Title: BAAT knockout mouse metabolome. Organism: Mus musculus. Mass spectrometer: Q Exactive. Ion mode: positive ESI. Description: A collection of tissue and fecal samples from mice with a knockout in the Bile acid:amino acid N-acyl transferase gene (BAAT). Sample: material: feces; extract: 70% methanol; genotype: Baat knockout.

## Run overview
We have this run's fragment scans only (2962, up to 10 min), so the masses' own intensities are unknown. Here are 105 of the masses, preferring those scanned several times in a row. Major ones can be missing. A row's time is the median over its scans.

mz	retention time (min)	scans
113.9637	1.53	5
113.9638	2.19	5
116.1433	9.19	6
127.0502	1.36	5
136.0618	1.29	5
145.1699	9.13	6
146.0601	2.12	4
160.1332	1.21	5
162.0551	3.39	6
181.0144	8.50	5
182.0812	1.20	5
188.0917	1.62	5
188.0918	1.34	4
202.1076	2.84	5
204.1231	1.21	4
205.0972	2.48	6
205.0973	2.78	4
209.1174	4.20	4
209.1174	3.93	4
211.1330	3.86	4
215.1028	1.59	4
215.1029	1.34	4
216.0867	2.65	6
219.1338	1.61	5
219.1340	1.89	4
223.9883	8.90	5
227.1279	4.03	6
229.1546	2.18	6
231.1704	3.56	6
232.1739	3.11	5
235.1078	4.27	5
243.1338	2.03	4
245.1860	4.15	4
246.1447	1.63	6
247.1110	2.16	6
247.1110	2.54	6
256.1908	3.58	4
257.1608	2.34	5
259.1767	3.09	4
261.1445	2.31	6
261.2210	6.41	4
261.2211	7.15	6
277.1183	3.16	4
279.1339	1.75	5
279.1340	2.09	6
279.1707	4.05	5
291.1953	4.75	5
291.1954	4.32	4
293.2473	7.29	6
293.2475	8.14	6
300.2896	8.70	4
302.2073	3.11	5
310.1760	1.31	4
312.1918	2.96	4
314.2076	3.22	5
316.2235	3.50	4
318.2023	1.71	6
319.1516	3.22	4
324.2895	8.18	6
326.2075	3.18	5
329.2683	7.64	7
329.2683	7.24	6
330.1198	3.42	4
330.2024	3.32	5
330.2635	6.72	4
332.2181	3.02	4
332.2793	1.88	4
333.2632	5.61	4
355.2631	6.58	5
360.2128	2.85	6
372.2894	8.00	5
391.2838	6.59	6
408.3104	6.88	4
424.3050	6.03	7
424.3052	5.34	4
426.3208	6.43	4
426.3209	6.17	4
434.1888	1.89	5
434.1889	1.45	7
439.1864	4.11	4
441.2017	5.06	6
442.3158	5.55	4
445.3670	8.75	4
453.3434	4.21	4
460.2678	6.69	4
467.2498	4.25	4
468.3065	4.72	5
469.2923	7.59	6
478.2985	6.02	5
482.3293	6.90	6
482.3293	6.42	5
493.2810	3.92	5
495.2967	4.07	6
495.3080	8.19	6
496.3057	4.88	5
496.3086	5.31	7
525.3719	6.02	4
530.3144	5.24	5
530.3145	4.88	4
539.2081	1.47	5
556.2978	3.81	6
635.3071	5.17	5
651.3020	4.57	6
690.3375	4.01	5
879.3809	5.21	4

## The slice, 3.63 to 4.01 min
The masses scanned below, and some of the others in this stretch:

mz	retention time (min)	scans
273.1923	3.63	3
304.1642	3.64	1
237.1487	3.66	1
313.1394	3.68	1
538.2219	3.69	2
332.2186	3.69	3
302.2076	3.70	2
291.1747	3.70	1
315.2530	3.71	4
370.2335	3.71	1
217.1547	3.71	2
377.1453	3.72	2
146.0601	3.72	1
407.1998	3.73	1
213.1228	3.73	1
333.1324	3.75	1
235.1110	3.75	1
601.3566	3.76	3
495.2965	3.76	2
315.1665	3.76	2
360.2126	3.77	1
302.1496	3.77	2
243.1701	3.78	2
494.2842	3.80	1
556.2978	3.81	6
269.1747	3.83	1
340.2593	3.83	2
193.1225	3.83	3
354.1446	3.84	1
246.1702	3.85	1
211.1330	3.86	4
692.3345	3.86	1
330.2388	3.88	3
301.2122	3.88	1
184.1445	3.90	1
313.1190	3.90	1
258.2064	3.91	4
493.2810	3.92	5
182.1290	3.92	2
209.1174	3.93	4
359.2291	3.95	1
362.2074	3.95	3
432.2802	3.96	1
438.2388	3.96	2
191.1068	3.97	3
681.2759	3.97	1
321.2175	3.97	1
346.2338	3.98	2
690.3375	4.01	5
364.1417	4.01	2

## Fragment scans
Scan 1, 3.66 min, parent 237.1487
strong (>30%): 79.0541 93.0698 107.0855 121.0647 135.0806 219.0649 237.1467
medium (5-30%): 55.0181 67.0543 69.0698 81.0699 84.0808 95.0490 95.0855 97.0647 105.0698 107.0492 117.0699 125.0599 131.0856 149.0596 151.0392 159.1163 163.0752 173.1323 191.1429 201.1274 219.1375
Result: Losses from the precursor: H2O to 219.1375, 2 H2O to 201.1274, CH2O2 to 191.1429, CH2O2 + H2O to 173.1323. By mass alone: 135.0806 C9H11O+, 121.0647 C8H9O+, 107.0855 C8H11+, 93.0698 C7H9+, 79.0541 C6H7+.

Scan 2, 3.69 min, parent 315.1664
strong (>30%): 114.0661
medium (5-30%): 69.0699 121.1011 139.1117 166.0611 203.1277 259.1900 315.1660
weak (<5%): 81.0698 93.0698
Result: Best ion formula, uncertain: C13H23N4O5+. This spectrum alone may not be enough to confirm it. (p = 0.65)

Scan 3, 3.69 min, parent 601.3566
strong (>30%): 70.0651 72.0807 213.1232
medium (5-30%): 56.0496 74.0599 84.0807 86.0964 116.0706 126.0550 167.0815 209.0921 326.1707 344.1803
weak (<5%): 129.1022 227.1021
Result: Fragments: 213.1232 C10H17N2O3+, 72.0807 C4H10N+, 70.0651 C4H8N+. Best ion formula, uncertain: C27H49N6O9+. (p = 0.88)

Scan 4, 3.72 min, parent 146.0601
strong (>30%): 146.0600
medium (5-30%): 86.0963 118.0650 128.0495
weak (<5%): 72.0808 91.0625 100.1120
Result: Losses from the precursor: H2O to 128.0495, CO to 118.0650. Peaks explained: 128.0495 C9H6N+, 118.0650 C8H8N+. The ion is C9H8NO+.

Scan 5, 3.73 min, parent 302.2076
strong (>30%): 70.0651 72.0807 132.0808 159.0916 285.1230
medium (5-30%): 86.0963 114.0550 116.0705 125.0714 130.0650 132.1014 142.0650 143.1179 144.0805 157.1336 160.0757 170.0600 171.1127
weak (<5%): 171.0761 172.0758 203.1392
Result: Fragments: 159.0916 C10H11N2+, 132.0808 C9H10N+, 72.0807 C4H10N+, 70.0651 C4H8N+. Ion C14H28N3O4+, likely [M+H]+ of C14H27N3O4; structure open. (p = 0.87)

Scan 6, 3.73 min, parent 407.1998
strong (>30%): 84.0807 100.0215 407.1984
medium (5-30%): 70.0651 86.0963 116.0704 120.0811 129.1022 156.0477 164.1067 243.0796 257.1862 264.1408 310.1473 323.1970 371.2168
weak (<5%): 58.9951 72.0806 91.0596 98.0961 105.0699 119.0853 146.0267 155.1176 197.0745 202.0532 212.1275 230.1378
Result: Tentative formulas, best first: C21H31N2O4S+ 0.61. The first would be C21H30N2O4S as [M+H]+. Assuming C21H31N2O4S+: fragment formulas: 100.0215 C4H6NS+, 84.0807 C5H10N+.

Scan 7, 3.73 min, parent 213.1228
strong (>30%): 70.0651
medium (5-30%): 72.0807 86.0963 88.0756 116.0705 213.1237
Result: Assigned product ions: 116.0705 C5H10NO2+, 88.0756 C4H10NO+, 86.0963 C5H12N+, 72.0807 C4H10N+, 70.0651 C4H8N+. [M+H]+ of C10H16N2O3; a weak lead is Pro-Pro, O=C(O)C1CCCN1C(=O)C1CCCN1 or something close to it. (p = 0.57) Likely class: Carboxylic acids and derivatives.

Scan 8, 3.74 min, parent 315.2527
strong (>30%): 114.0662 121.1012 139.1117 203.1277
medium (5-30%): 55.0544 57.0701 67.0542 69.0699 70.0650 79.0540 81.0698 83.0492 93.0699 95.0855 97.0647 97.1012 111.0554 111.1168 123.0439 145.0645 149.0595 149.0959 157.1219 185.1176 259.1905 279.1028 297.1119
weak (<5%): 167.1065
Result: Losses from the precursor: C4H8 to 259.1905. By mass alone: 139.1117 C9H15O+, 114.0662 C4H8N3O+, 93.0699 C7H9+, 81.0698 C6H9+, 69.0699 C5H9+.

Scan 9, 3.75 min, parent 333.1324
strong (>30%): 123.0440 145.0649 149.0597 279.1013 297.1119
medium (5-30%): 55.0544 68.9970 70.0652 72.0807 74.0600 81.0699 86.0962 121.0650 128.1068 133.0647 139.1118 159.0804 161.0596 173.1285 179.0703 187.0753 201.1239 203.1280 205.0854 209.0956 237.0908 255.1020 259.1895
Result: Losses from the precursor: 2 H2O to 297.1119, 3 H2O to 279.1013, C6H10O4 to 187.0753. Best ion formula, uncertain: C18H21O6+. This scan alone may not settle the call. (p = 0.82)

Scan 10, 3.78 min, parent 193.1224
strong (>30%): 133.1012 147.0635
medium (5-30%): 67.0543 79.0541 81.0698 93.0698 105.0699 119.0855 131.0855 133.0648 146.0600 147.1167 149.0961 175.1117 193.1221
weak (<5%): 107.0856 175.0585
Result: Losses from the precursor: H2O to 175.1117, CH2O2 to 147.1167, C2H4O2 to 133.1012. Peaks explained: 175.1117 C12H15O+, 149.0961 C10H13O+, 147.1167 C11H15+, 133.1012 C10H13+, 105.0699 C8H9+, 67.0543 C5H7+. The ion is C12H17O2+.

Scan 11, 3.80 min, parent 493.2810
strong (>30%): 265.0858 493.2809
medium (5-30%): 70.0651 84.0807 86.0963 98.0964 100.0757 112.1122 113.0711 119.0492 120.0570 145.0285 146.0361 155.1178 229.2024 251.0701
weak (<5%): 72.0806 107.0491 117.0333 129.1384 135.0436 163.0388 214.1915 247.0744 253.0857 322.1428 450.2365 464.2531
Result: Fragments: 265.0858 C17H13O3+, 251.0701 C16H11O3+, 155.1178 C8H15N2O+, 119.0492 C8H7O+, 98.0964 C6H12N+, 84.0807 C5H10N+. Ion C28H37N4O4+, likely [M+H]+ of C28H36N4O4; structure open. (p = 0.77).
Structure candidates for C28H36N4O4 [M+H]+, most likely first:
  O=C1C2c3cc(ccc3OC2c2ccc(O)cc2)C2CC(O)=NCCCN1CCCCNCCCN2 (0.24)
  O=C1CC2NCCCNCCCCN(CCCN1)C(=O)C=Cc1ccc(O)c(c1)Oc1ccc2cc1 (0.20)
  O=C1CC2NCCCNCCCCN(CCCN1)C(=O)C1c3c(cccc32)OC1c1ccc(O)cc1 (0.06)
  O=C1CC2NCCCCNCCCN(CCCN1)C(=O)C1c3cc2ccc3OC1c1ccc(O)cc1 (0.03)
  other (0.47)

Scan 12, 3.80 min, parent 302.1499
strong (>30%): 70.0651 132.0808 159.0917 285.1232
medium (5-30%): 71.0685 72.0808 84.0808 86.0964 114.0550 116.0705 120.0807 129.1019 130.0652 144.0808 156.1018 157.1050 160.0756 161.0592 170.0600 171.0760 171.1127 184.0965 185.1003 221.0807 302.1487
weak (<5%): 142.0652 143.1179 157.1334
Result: Losses from the precursor: NH3 to 285.1232. Fragments: 285.1232 C16H17N2O3+, 159.0917 C10H11N2+, 70.0651 C4H8N+. [M+H]+ of C16H19N3O3; probably trp-pro, NC(Cc1c[nH]c2ccccc12)C(=O)N1CCCC1C(=O)O or a near isomer. (p = 0.78) Likely class: Carboxylic acids and derivatives.

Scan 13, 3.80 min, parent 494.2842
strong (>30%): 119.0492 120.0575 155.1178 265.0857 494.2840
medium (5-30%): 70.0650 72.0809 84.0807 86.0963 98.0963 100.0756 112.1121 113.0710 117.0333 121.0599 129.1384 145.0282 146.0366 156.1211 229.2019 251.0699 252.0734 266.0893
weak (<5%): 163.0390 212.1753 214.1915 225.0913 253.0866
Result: Ion C28H37N4O4+, likely [M+H]+ of C28H36N4O4; structure open. The selected precursor is its M+1 isotope peak. (p = 0.70)

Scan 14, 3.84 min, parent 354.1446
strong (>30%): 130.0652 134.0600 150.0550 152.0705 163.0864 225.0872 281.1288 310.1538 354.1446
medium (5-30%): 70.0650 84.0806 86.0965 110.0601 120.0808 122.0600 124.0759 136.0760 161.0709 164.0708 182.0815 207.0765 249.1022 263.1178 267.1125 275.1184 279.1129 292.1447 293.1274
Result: Losses from the precursor: CO2 to 310.1538, C2H5NO2 to 279.1129. Fragments: 281.1288 C17H17N2O2+, 163.0864 C9H11N2O+, 152.0705 C8H10NO2+, 150.0550 C8H8NO2+, 134.0600 C8H8NO+, 130.0652 C9H8N+. Ion C19H20N3O4+, likely [M+H]+ of C19H19N3O4; structure open. (p = 0.88).
Structure candidates for C19H19N3O4 [M+H]+, most likely first:
  Cc1ncc(CO)c(C2NC(C(=O)O)Cc3c2[nH]c2ccccc32)c1O (0.46)
  Cc1ncc(CO)c(C=NC(Cc2c[nH]c3ccccc23)C(=O)O)c1O (0.09)
  O=C(O)C1=CC(=CC=NC(Cc2c[nH]c3ccccc23)C(=O)O)CCN1 (0.03)
  other (0.42)

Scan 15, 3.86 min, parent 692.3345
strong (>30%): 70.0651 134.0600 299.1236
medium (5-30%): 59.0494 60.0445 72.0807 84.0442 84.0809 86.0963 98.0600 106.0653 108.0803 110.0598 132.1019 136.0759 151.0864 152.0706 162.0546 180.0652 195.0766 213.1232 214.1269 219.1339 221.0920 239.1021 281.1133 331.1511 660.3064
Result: Ion C30H52N5O11S+, likely [M+H]+ of C30H51N5O11S; structure open. The selected precursor is its M+2 isotope peak. (p = 0.74)

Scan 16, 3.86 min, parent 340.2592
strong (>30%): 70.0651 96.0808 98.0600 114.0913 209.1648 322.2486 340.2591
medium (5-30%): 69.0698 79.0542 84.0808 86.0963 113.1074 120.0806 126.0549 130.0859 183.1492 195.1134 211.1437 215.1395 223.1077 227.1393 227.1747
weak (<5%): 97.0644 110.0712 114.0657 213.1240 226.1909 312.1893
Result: Losses from the precursor: H2O to 322.2486. Fragment formulas: 322.2486 C18H32N3O2+, 209.1648 C12H21N2O+, 114.0913 C6H12NO+, 98.0600 C5H8NO+, 96.0808 C6H10N+, 70.0651 C4H8N+. [M+H]+ of C18H33N3O3; best candidate, uncertain: O=C1CCCCCNC(=O)CCCCCNC(=O)CCCCCN1. (p = 0.70). Likely class: Lactams.
Structure candidates for C18H33N3O3 [M+H]+, most likely first:
  O=C1CCCCCNC(=O)CCCCCNC(=O)CCCCCN1 (0.70)
  other (0.30)

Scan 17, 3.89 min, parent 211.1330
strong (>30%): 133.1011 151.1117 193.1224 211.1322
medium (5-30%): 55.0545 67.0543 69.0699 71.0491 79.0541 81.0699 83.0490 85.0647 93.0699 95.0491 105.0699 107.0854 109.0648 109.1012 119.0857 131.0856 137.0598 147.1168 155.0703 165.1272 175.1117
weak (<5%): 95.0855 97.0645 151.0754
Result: Assigned product ions: 193.1224 C12H17O2+, 151.1117 C10H15O+, 133.1011 C10H13+, 105.0699 C8H9+. Putatively Jasmonic acid (C12H18O3, [M+H]+): CCC=CCC1C(=O)CCC1CC(=O)O. (Lipids and lipid-like molecules > Fatty Acyls)

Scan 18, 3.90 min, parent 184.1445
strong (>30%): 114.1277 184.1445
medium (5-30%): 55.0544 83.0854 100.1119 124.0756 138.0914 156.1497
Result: Losses from the precursor: CO to 156.1497. Peaks explained: 114.1277 C7H16N+, 100.1119 C6H14N+, 83.0854 C6H11+. Ion C9H18N3O+, likely [M+H]+ of C9H17N3O; structure open. (p = 0.89). Likely class: Carboxylic acids and derivatives.
Structure candidates for C9H17N3O [M+H]+, most likely first:
  CCCCCC1C(=O)N=C(N)N1C (in silico) (0.16)
  other (0.84)

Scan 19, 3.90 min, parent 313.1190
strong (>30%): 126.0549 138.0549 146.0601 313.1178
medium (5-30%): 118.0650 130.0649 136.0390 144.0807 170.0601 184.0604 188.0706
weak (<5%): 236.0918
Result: Fragment formulas: 138.0549 C7H8NO2+, 126.0549 C6H8NO2+. [M+H]+ of C17H16N2O4; best candidate, uncertain: Calipyridone C, Cc1cc(O)cc(=O)n1C(Cc1c[nH]c2ccccc12)C(=O)O. (p = 0.53).
Structure candidates for C17H16N2O4 [M+H]+, most likely first:
  Calipyridone C, Cc1cc(O)cc(=O)n1C(Cc1c[nH]c2ccccc12)C(=O)O (0.53)
  other (0.47)

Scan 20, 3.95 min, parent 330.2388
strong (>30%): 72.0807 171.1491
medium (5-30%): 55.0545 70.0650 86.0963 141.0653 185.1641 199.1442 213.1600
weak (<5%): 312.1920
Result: Ion C16H32N3O4+, likely [M+H]+ of C16H31N3O4; structure open. (p = 0.98).
Structure candidates for C16H31N3O4 [M+H]+, most likely first:
  Val-Val-Leu, CC(C)CC(NC(=O)C(NC(=O)C(N)C(C)C)C(C)C)C(=O)O (0.29)
  Val-Val-Ile, CCC(C)C(NC(=O)C(NC(=O)C(N)C(C)C)C(C)C)C(=O)O (0.18)
  other (0.53)

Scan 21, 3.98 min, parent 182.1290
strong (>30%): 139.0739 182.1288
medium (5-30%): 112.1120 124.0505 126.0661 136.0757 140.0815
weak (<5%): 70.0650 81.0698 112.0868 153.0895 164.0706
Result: Losses from the precursor: C3H6 to 140.0815, C4H8 to 126.0661. Assigned product ions: 140.0815 C6H10N3O+, 126.0661 C5H8N3O+. Ion C9H16N3O+, likely [M+H]+ of C9H15N3O; structure open. (p = 0.90)

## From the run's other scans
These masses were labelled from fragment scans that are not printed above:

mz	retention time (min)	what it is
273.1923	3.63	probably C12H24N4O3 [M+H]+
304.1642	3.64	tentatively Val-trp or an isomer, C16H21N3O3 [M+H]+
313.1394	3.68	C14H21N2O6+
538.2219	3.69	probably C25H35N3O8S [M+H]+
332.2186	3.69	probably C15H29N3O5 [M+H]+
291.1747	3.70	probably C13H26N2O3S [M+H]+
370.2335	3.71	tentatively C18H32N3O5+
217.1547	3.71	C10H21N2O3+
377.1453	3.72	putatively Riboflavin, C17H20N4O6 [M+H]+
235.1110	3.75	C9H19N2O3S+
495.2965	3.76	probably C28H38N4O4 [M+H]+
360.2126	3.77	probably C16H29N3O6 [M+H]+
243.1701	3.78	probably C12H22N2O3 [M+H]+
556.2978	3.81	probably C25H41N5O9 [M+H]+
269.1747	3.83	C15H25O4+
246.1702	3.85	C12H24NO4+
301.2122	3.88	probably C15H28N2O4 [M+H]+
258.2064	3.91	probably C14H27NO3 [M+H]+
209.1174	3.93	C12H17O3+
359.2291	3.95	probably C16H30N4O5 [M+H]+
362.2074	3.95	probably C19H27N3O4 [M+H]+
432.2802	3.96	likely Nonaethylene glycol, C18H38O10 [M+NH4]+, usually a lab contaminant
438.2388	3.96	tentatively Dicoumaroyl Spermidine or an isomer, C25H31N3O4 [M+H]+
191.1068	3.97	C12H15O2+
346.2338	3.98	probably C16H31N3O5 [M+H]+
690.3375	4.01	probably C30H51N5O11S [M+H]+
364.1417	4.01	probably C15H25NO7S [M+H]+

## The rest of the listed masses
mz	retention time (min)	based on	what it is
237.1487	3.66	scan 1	unknown
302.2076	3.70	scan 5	probably C14H27N3O4 [M+H]+
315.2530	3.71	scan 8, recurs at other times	unknown (perhaps background, or a peak's tail)
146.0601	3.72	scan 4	probably C9H8NO+
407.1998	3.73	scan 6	unknown
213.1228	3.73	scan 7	tentatively Pro-Pro or an isomer, C10H16N2O3 [M+H]+
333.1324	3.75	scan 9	tentatively C18H21O6+
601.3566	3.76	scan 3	tentatively C27H49N6O9+
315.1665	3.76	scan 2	tentatively C13H23N4O5+
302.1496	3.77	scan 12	likely trp-pro or an isomer, C16H19N3O3 [M+H]+
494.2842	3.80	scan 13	perhaps an isotope peak of C28H37N4O4+
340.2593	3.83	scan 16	tentatively O=C1CCCCCNC(=O)CCCCCNC(=O)CCCCCN1, C18H33N3O3 [M+H]+, usually a lab contaminant
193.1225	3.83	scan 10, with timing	probably [M+H-H2O]+ of the molecule that gives 211.1330 (putatively Jasmonic acid)
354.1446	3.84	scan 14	probably C19H19N3O4 [M+H]+
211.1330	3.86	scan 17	putatively Jasmonic acid, C12H18O3 [M+H]+
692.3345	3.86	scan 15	perhaps an isotope peak of C30H52N5O11S+
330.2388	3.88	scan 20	probably C16H31N3O4 [M+H]+
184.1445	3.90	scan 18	probably C9H17N3O [M+H]+
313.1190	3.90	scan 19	tentatively Calipyridone C, C17H16N2O4 [M+H]+
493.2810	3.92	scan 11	probably C28H36N4O4 [M+H]+
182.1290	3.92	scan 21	probably C9H15N3O [M+H]+
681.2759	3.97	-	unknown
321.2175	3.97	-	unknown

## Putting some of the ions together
- At 3.86 min, 2 masses probably come from one molecule, putatively Jasmonic acid (C12H18O3): 211.1330 [M+H]+ and 193.1225 [M+H-H2O]+.